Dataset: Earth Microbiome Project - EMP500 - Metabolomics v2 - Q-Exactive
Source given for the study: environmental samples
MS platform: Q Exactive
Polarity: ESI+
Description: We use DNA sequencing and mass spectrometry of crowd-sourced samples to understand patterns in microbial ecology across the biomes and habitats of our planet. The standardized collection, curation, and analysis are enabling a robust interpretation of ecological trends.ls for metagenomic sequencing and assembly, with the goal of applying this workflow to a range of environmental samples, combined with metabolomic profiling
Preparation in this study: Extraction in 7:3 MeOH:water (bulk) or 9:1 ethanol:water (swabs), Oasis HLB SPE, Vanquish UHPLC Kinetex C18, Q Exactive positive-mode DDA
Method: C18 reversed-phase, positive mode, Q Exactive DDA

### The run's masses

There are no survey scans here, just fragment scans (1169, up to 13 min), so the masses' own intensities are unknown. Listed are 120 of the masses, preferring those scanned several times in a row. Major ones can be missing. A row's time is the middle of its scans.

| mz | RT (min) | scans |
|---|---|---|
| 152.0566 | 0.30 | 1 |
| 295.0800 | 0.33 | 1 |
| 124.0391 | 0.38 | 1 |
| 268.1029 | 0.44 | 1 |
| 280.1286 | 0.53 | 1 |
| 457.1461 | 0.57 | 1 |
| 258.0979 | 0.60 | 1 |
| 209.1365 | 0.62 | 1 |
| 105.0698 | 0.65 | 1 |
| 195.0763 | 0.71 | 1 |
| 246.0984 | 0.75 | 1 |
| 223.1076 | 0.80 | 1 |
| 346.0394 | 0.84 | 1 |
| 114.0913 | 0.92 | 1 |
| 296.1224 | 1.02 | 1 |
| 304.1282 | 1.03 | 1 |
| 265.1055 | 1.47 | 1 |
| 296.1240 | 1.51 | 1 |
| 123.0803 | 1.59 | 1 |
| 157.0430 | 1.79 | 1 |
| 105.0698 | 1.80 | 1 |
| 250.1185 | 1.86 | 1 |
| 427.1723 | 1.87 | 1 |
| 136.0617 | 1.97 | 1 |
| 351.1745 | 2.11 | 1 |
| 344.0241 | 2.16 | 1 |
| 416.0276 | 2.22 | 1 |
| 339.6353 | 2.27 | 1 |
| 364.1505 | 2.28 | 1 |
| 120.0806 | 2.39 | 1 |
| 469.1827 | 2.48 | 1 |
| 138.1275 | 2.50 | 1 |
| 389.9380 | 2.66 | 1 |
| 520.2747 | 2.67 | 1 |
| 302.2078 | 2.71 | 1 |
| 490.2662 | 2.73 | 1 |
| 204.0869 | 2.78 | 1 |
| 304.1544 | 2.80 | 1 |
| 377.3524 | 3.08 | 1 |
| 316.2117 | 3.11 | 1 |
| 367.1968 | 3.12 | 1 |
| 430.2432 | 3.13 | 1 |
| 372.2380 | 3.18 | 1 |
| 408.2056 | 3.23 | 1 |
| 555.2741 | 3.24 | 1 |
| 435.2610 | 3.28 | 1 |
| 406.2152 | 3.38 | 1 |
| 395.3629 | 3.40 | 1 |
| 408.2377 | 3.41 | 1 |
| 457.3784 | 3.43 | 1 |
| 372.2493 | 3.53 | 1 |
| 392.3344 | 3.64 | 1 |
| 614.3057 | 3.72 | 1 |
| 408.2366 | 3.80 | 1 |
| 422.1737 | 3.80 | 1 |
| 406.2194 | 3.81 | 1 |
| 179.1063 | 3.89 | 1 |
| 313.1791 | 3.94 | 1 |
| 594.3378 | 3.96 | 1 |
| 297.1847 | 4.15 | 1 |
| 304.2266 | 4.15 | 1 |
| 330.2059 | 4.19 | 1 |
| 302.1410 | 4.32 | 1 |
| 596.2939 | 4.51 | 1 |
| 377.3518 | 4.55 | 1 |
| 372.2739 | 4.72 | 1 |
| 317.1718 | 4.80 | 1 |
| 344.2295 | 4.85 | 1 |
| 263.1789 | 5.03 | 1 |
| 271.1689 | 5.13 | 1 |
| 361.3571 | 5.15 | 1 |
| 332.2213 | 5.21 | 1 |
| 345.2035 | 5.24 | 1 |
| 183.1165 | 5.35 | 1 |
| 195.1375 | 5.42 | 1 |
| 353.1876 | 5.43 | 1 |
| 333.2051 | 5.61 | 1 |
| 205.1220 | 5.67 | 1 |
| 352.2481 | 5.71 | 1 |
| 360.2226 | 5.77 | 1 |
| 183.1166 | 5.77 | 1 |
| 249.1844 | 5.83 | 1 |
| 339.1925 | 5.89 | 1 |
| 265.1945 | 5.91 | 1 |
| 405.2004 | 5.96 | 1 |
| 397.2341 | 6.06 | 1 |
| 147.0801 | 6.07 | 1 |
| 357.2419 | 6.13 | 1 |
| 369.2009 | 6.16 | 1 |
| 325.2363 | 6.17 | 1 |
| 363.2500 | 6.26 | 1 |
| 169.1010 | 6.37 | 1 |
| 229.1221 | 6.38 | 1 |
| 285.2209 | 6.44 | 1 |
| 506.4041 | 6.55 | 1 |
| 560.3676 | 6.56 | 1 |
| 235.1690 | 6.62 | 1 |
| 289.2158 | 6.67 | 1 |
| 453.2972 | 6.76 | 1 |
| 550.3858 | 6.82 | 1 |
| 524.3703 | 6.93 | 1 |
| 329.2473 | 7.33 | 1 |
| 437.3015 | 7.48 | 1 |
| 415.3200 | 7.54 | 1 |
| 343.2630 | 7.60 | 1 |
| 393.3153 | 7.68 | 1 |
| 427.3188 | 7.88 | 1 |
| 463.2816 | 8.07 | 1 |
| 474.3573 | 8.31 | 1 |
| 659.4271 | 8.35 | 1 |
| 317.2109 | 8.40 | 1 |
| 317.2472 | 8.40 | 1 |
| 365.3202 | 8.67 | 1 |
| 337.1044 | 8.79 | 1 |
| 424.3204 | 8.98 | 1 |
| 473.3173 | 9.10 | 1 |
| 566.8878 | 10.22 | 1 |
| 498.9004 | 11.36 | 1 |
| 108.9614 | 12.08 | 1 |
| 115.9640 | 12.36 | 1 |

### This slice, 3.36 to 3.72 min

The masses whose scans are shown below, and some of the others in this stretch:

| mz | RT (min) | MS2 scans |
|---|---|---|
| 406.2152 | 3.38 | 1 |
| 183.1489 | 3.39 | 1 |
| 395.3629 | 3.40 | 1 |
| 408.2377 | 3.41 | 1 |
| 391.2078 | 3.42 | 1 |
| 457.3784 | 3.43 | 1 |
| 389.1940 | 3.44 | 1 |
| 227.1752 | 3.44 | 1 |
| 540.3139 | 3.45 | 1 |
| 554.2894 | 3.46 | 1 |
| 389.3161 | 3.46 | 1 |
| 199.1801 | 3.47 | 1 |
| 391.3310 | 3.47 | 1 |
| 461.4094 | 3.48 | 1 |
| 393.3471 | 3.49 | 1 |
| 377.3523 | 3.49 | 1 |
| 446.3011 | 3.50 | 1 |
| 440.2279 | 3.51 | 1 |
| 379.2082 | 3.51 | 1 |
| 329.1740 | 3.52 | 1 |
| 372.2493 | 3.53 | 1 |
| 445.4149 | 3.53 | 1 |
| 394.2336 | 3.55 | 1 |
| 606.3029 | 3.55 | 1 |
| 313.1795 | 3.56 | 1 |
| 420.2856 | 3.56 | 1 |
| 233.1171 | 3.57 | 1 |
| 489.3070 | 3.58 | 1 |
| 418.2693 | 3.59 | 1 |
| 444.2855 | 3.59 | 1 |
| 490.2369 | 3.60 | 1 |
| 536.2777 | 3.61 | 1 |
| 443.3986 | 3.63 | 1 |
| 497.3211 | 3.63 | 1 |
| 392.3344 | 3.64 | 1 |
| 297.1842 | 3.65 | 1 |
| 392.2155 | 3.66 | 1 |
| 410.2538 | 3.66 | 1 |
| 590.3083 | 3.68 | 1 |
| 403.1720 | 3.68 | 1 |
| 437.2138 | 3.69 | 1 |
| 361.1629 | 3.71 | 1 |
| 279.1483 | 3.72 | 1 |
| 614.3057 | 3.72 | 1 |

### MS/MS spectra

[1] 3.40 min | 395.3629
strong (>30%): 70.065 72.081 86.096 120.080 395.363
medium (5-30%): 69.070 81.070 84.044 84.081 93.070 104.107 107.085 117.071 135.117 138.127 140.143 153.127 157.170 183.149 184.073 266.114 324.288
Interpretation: Best ion formula, uncertain: C24H47N2O2+. This ion alone may not settle the call.
Peak formulas, by exact mass:
  69.070 = C5H9+
  70.065 = C4H8N+
  72.081 = C4H10N+
  81.070 = C6H9+
  84.044 = C4H6NO+
  84.081 = C5H10N+
  86.096 = C5H12N+
  93.070 = C7H9+
  104.107 = C5H14NO+
  107.085 = C8H11+
  117.071 = C9H9+
  120.080 = C8H10N+
  135.117 = C10H15+
  138.127 = C9H16N+
  140.143 = C9H18N+
  153.127 = C10H17O+
  157.170 = C9H21N2+
  183.149 = C10H19N2O+
  395.363 = C24H47N2O2+ precursor

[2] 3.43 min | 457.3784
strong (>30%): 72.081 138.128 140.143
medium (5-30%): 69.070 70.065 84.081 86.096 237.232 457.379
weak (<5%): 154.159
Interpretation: C29H49N2O2+; most likely C29H48N2O2 as [M+H]+. No structure assigned. Likely class: Prenol lipids.
Peak formulas, by exact mass:
  69.070 = C5H9+
  70.065 = C4H8N+
  72.081 = C4H10N+
  84.081 = C5H10N+
  86.096 = C5H12N+
  138.128 = C9H16N+
  140.143 = C9H18N+
  154.159 = C10H20N+
  237.232 = C15H29N2+
  457.379 = C29H49N2O2+ precursor

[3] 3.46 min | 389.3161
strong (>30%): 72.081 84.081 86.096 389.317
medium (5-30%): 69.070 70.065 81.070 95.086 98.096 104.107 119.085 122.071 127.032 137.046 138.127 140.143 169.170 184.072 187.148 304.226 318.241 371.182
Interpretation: Tentative formulas, best first: C24H41N2O2+ 0.62. Top candidate: [M+H]+ of C24H40N2O2. Assuming C24H41N2O2+: fragments: 318.241 C20H32NO2+, 304.226 C19H30NO2+, 187.148 C14H19+, 169.170 C10H21N2+, 140.143 C9H18N+, 138.127 C9H16N+, 119.085 C9H11+, 104.107 C5H14NO+, 98.096 C6H12N+, 95.086 C7H11+, 86.096 C5H12N+, 84.081 C5H10N+, 81.070 C6H9+, 72.081 C4H10N+, 70.065 C4H8N+, 69.070 C5H9+.

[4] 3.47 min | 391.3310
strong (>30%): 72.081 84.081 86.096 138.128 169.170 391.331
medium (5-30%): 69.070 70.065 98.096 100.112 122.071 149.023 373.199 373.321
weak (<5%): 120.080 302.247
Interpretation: The ion is C24H43N2O2+.
Peak formulas, by exact mass:
  69.070 = C5H9+
  70.065 = C4H8N+
  72.081 = C4H10N+
  84.081 = C5H10N+
  86.096 = C5H12N+
  98.096 = C6H12N+
  100.112 = C6H14N+
  120.080 = C8H10N+
  138.128 = C9H16N+
  169.170 = C10H21N2+
  302.247 = C20H32NO+ loss of C4H11NO
  373.321 = C24H41N2O+ loss of H2O
  391.331 = C24H43N2O2+ precursor

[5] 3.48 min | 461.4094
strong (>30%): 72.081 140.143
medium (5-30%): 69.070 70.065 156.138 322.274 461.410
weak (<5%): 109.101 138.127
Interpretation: C29H53N2O2+; most likely C29H52N2O2 as [M+H]+. No structure assigned.
Peak formulas, by exact mass:
  69.070 = C5H9+
  70.065 = C4H8N+
  72.081 = C4H10N+
  109.101 = C8H13+
  138.127 = C9H16N+
  140.143 = C9H18N+
  156.138 = C9H18NO+
  322.274 = C20H36NO2+
  461.410 = C29H53N2O2+ precursor

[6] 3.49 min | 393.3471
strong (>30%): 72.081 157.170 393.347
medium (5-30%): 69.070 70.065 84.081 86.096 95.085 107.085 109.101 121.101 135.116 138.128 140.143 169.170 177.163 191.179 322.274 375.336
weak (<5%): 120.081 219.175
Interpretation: The ion is C24H45N2O2+.
Peak formulas, by exact mass:
  69.070 = C5H9+
  70.065 = C4H8N+
  72.081 = C4H10N+
  84.081 = C5H10N+
  86.096 = C5H12N+
  95.085 = C7H11+
  107.085 = C8H11+
  109.101 = C8H13+
  120.081 = C8H10N+
  121.101 = C9H13+
  135.116 = C10H15+
  138.128 = C9H16N+
  140.143 = C9H18N+
  157.170 = C9H21N2+
  169.170 = C10H21N2+
  177.163 = C13H21+
  191.179 = C14H23+
  219.175 = C15H23O+
  322.274 = C20H36NO2+ loss of C4H9N
  375.336 = C24H43N2O+ loss of H2O
  393.347 = C24H45N2O2+ precursor

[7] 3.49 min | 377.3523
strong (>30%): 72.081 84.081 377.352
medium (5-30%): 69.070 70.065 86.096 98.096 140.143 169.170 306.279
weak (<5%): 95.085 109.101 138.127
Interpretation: C24H45N2O+; most likely C24H44N2O as [M+H]+. No structure assigned.
Peak formulas, by exact mass:
  69.070 = C5H9+
  70.065 = C4H8N+
  72.081 = C4H10N+
  84.081 = C5H10N+
  86.096 = C5H12N+
  95.085 = C7H11+
  98.096 = C6H12N+
  109.101 = C8H13+
  138.127 = C9H16N+
  140.143 = C9H18N+
  169.170 = C10H21N2+
  306.279 = C20H36NO+ loss of C4H9N
  377.352 = C24H45N2O+ precursor

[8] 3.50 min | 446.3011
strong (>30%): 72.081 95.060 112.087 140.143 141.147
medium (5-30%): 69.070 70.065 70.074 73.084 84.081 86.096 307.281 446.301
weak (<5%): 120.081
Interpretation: Low-mass fragments fit 140.143 C9H18N+, 112.087 C5H10N3+, 95.060 C5H7N2+, 86.096 C5H12N+, 84.081 C5H10N+, 72.081 C4H10N+, 70.065 C4H8N+, 69.070 C5H9+. Tentative formulas, best first: C25H40N3O4+ 0.43.

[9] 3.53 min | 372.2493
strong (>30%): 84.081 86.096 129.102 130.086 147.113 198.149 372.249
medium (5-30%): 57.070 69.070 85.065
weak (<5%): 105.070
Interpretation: C18H34N3O5+; most likely C18H33N3O5 as [M+H]+. No structure assigned.
Peak formulas, by exact mass:
  57.070 = C4H9+
  69.070 = C5H9+
  84.081 = C5H10N+
  85.065 = C5H9O+
  86.096 = C5H12N+
  105.070 = C8H9+
  129.102 = C6H13N2O+
  130.086 = C6H12NO2+
  147.113 = C6H15N2O2+
  198.149 = C11H20NO2+
  372.249 = C18H34N3O5+ precursor

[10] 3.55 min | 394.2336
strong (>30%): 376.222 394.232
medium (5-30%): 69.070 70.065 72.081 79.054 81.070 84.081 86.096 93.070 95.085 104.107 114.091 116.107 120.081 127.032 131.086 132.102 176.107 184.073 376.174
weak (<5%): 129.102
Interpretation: Best ion formula, uncertain: C20H32N3O5+.
Peak formulas, by exact mass:
  69.070 = C5H9+
  70.065 = C4H8N+
  72.081 = C4H10N+
  79.054 = C6H7+
  81.070 = C6H9+
  84.081 = C5H10N+
  86.096 = C5H12N+
  93.070 = C7H9+
  95.085 = C7H11+
  104.107 = C5H14NO+
  114.091 = C6H12NO+
  116.107 = C6H14NO+
  120.081 = C8H10N+
  129.102 = C6H13N2O+
  131.086 = C10H11+
  132.102 = C6H14NO2+
  176.107 = C11H14NO+
  376.222 = C20H30N3O4+ loss of H2O
  394.232 = C20H32N3O5+ precursor

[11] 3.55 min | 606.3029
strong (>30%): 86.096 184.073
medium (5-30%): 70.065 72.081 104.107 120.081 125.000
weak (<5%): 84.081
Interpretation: Low-mass fragments fit 120.081 C8H10N+, 104.107 C5H14NO+, 86.096 C5H12N+, 72.081 C4H10N+, 70.065 C4H8N+.

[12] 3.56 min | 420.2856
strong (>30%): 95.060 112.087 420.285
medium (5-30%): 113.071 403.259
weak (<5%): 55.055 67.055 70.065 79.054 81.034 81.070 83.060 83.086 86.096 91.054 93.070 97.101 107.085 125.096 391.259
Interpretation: C23H38N3O4+; most likely C23H37N3O4 as [M+H]+. No structure assigned.
Peak formulas, by exact mass:
  55.055 = C4H7+
  67.055 = C5H7+
  70.065 = C4H8N+
  79.054 = C6H7+
  81.034 = C5H5O+
  81.070 = C6H9+
  83.060 = C4H7N2+
  83.086 = C6H11+
  86.096 = C5H12N+
  91.054 = C7H7+
  93.070 = C7H9+
  95.060 = C5H7N2+
  97.101 = C7H13+
  107.085 = C8H11+
  112.087 = C5H10N3+
  113.071 = C5H9N2O+
  125.096 = C8H13O+
  391.259 = C22H35N2O4+ loss of CH3N
  403.259 = C23H35N2O4+ loss of NH3
  420.285 = C23H38N3O4+ precursor

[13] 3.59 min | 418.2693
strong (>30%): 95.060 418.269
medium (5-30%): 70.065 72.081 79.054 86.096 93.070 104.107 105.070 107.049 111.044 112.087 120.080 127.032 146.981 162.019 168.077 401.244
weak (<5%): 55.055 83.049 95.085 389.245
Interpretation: Best ion formula, uncertain: C23H36N3O4+.
Peak formulas, by exact mass:
  55.055 = C4H7+
  70.065 = C4H8N+
  72.081 = C4H10N+
  79.054 = C6H7+
  83.049 = C5H7O+
  86.096 = C5H12N+
  93.070 = C7H9+
  95.060 = C5H7N2+
  95.085 = C7H11+
  104.107 = C5H14NO+
  105.070 = C8H9+
  107.049 = C7H7O+
  111.044 = C6H7O2+
  112.087 = C5H10N3+
  120.080 = C8H10N+
  168.077 = C7H10N3O2+
  401.244 = C23H33N2O4+ loss of NH3
  418.269 = C23H36N3O4+ precursor

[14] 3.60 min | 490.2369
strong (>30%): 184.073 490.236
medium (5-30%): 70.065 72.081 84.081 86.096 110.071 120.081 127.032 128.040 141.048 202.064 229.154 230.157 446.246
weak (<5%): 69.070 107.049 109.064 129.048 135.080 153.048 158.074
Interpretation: Low-mass fragments fit 135.080 C9H11O+, 120.081 C8H10N+, 110.071 C5H8N3+, 109.064 C7H9O+, 107.049 C7H7O+, 86.096 C5H12N+, 84.081 C5H10N+, 72.081 C4H10N+, 70.065 C4H8N+, 69.070 C5H9+. Tentative formulas, best first: C25H36N3O5S+ 0.24.

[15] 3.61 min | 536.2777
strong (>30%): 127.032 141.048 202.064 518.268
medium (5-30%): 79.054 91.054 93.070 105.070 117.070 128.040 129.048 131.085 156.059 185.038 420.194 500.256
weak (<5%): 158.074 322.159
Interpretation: Neutral losses: H2O to 518.268. Tentative formulas, best first: C27H42N3O6S+ 0.72. Top candidate: [M+H]+ of C27H41N3O6S. Assuming C27H42N3O6S+: assigned ions: 518.268 C27H40N3O5S+, 500.256 C27H38N3O4S+, 420.194 C21H30N3O4S+, 322.159 C16H24N3O2S+, 158.074 C6H12N3S+, 156.059 C6H10N3S+, 141.048 C6H9N2S+, 131.085 C10H11+, 129.048 C5H9N2S+, 127.032 C5H7N2S+, 117.070 C9H9+, 105.070 C8H9+, 93.070 C7H9+, 91.054 C7H7+, 79.054 C6H7+.

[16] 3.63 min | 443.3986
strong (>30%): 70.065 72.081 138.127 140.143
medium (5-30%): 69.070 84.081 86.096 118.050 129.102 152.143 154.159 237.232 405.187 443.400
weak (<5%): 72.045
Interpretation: C29H51N2O+; most likely C29H50N2O as [M+H]+. No structure assigned.
Structure candidates for C29H50N2O [M+H]+, most likely first:
  CC(C)=CCNCCCCN(CC=C(C)C)CC1C(C)=CCC2C(C)(C)C(=O)CCC12C: 0.52
  none of these: 0.48
Peak formulas, by exact mass:
  69.070 = C5H9+
  70.065 = C4H8N+
  72.045 = C3H6NO+
  72.081 = C4H10N+
  84.081 = C5H10N+
  86.096 = C5H12N+
  129.102 = C6H13N2O+
  138.127 = C9H16N+
  140.143 = C9H18N+
  152.143 = C10H18N+
  154.159 = C10H20N+
  237.232 = C15H29N2+
  443.400 = C29H51N2O+ precursor

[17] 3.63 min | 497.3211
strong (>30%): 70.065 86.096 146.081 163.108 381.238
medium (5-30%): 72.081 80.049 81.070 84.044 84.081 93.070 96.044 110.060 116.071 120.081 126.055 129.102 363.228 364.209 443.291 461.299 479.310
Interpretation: Best ion formula, uncertain: C26H45N2O7+.
Peak formulas, by exact mass:
  70.065 = C4H8N+
  72.081 = C4H10N+
  80.049 = C5H6N+
  81.070 = C6H9+
  84.044 = C4H6NO+
  84.081 = C5H10N+
  86.096 = C5H12N+
  93.070 = C7H9+
  96.044 = C5H6NO+
  110.060 = C6H8NO+
  116.071 = C5H10NO2+
  120.081 = C8H10N+
  126.055 = C6H8NO2+
  129.102 = C6H13N2O+
  146.081 = C6H12NO3+
  163.108 = C6H15N2O3+
  363.228 = C20H31N2O4+
  381.238 = C20H33N2O5+
  443.291 = C26H39N2O4+ loss of 3 H2O
  461.299 = C26H41N2O5+ loss of 2 H2O
  479.310 = C26H43N2O6+ loss of H2O

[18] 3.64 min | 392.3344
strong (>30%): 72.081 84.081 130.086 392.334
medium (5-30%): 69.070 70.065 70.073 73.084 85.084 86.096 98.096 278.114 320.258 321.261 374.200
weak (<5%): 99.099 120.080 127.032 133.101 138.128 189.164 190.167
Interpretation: Low-mass fragments fit 133.101 C10H13+, 130.086 C6H12NO2+, 98.096 C6H12N+, 86.096 C5H12N+, 84.081 C5H10N+, 72.081 C4H10N+, 70.065 C4H8N+, 69.070 C5H9+.

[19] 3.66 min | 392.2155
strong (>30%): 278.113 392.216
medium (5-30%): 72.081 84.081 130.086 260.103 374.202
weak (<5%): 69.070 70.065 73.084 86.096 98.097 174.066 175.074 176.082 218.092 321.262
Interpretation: Low-mass fragments fit 130.086 C6H12NO2+, 86.096 C5H12N+, 84.081 C5H10N+, 72.081 C4H10N+, 70.065 C4H8N+, 69.070 C5H9+.

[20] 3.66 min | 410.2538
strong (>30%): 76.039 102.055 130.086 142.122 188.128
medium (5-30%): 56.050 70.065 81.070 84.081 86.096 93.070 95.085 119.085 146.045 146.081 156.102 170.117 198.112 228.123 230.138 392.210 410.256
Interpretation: The ion is best explained as C22H36NO6+.
Peak formulas, by exact mass:
  56.050 = C3H6N+
  70.065 = C4H8N+
  76.039 = C2H6NO2+
  81.070 = C6H9+
  84.081 = C5H10N+
  86.096 = C5H12N+
  93.070 = C7H9+
  95.085 = C7H11+
  102.055 = C4H8NO2+
  119.085 = C9H11+
  130.086 = C6H12NO2+
  142.122 = C8H16NO+
  146.045 = C5H8NO4+
  146.081 = C6H12NO3+
  156.102 = C8H14NO2+
  170.117 = C9H16NO2+
  188.128 = C9H18NO3+
  198.112 = C10H16NO3+
  228.123 = C11H18NO4+
  230.138 = C11H20NO4+
  410.256 = C22H36NO6+ precursor

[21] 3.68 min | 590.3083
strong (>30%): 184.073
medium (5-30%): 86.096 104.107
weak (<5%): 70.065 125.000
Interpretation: Best ion formula, uncertain: C28H49NO10P+.
Peak formulas, by exact mass:
  70.065 = C4H8N+
  86.096 = C5H12N+
  104.107 = C5H14NO+
  125.000 = C2H6O4P+
  184.073 = C5H15NO4P+

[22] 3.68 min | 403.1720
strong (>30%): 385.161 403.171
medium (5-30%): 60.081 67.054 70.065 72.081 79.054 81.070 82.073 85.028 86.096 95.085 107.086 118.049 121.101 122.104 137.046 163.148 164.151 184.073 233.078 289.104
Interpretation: Neutral losses: H2O to 385.161. Low-mass fragments fit 163.148 C12H19+, 137.046 C5H5N4O+, 121.101 C9H13+, 118.049 C4H8NO3+, 107.086 C8H11+, 95.085 C7H11+, 86.096 C5H12N+, 85.028 C4H5O2+, 81.070 C6H9+, 79.054 C6H7+, 72.081 C4H10N+, 70.065 C4H8N+, 67.054 C5H7+, 60.081 C3H10N+.

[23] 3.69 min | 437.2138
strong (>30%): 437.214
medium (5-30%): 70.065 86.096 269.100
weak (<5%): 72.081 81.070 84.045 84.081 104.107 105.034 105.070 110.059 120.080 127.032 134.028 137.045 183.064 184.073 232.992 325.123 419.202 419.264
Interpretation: Tentative formulas, best first: C19H29N6O6+ 0.50. Top candidate: [M+H]+ of C19H28N6O6. Assuming C19H29N6O6+: fragment formulas: 419.202 C19H27N6O5+, 137.045 C5H5N4O+, 120.080 C8H10N+, 110.059 C6H8NO+, 105.070 C8H9+, 105.034 C7H5O+, 104.107 C5H14NO+, 86.096 C5H12N+, 84.081 C5H10N+, 84.045 C4H6NO+, 81.070 C6H9+, 72.081 C4H10N+, 70.065 C4H8N+.

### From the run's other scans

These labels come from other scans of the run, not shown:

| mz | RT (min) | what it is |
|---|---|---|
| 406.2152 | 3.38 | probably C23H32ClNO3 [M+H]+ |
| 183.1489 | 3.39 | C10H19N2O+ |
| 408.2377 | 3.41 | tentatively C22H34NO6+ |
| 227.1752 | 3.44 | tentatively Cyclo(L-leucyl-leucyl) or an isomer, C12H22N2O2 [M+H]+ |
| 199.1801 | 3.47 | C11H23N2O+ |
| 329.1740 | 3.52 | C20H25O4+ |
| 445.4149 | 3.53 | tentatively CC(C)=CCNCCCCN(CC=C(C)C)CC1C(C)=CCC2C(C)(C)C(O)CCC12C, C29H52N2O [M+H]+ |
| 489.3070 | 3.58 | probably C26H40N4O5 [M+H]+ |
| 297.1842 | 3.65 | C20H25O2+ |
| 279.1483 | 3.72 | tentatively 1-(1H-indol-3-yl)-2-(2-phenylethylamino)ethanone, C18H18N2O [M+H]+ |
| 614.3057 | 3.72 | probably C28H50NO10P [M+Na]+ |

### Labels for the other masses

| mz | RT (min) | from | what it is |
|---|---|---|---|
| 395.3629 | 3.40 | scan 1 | tentatively C24H47N2O2+ |
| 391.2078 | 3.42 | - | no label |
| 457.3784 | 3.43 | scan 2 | probably C29H48N2O2 [M+H]+ |
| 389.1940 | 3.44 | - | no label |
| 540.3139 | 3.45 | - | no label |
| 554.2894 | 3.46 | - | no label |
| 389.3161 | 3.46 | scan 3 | no label |
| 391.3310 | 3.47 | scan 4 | C24H43N2O2+ |
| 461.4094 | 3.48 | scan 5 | probably C29H52N2O2 [M+H]+ |
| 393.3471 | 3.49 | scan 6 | C24H45N2O2+ |
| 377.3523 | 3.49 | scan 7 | probably C24H44N2O [M+H]+ |
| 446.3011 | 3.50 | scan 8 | no label |
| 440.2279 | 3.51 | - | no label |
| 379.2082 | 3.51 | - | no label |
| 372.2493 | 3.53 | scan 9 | probably C18H33N3O5 [M+H]+ |
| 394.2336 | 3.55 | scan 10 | tentatively C20H32N3O5+ |
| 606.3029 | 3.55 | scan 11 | no label |
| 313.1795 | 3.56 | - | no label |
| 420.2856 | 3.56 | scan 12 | probably C23H37N3O4 [M+H]+ |
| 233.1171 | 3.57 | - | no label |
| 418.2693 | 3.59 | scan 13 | tentatively C23H36N3O4+ |
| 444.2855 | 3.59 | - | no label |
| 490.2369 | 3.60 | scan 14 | no label |
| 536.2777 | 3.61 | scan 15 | no label |
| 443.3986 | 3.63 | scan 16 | probably C29H50N2O [M+H]+ |
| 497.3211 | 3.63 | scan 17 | tentatively C26H45N2O7+ |
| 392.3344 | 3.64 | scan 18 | no label |
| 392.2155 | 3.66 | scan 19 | no label |
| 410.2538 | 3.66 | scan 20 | C22H36NO6+ |
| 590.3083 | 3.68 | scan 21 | tentatively C28H49NO10P+ |
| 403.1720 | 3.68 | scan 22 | no label |
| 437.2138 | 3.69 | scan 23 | no label |
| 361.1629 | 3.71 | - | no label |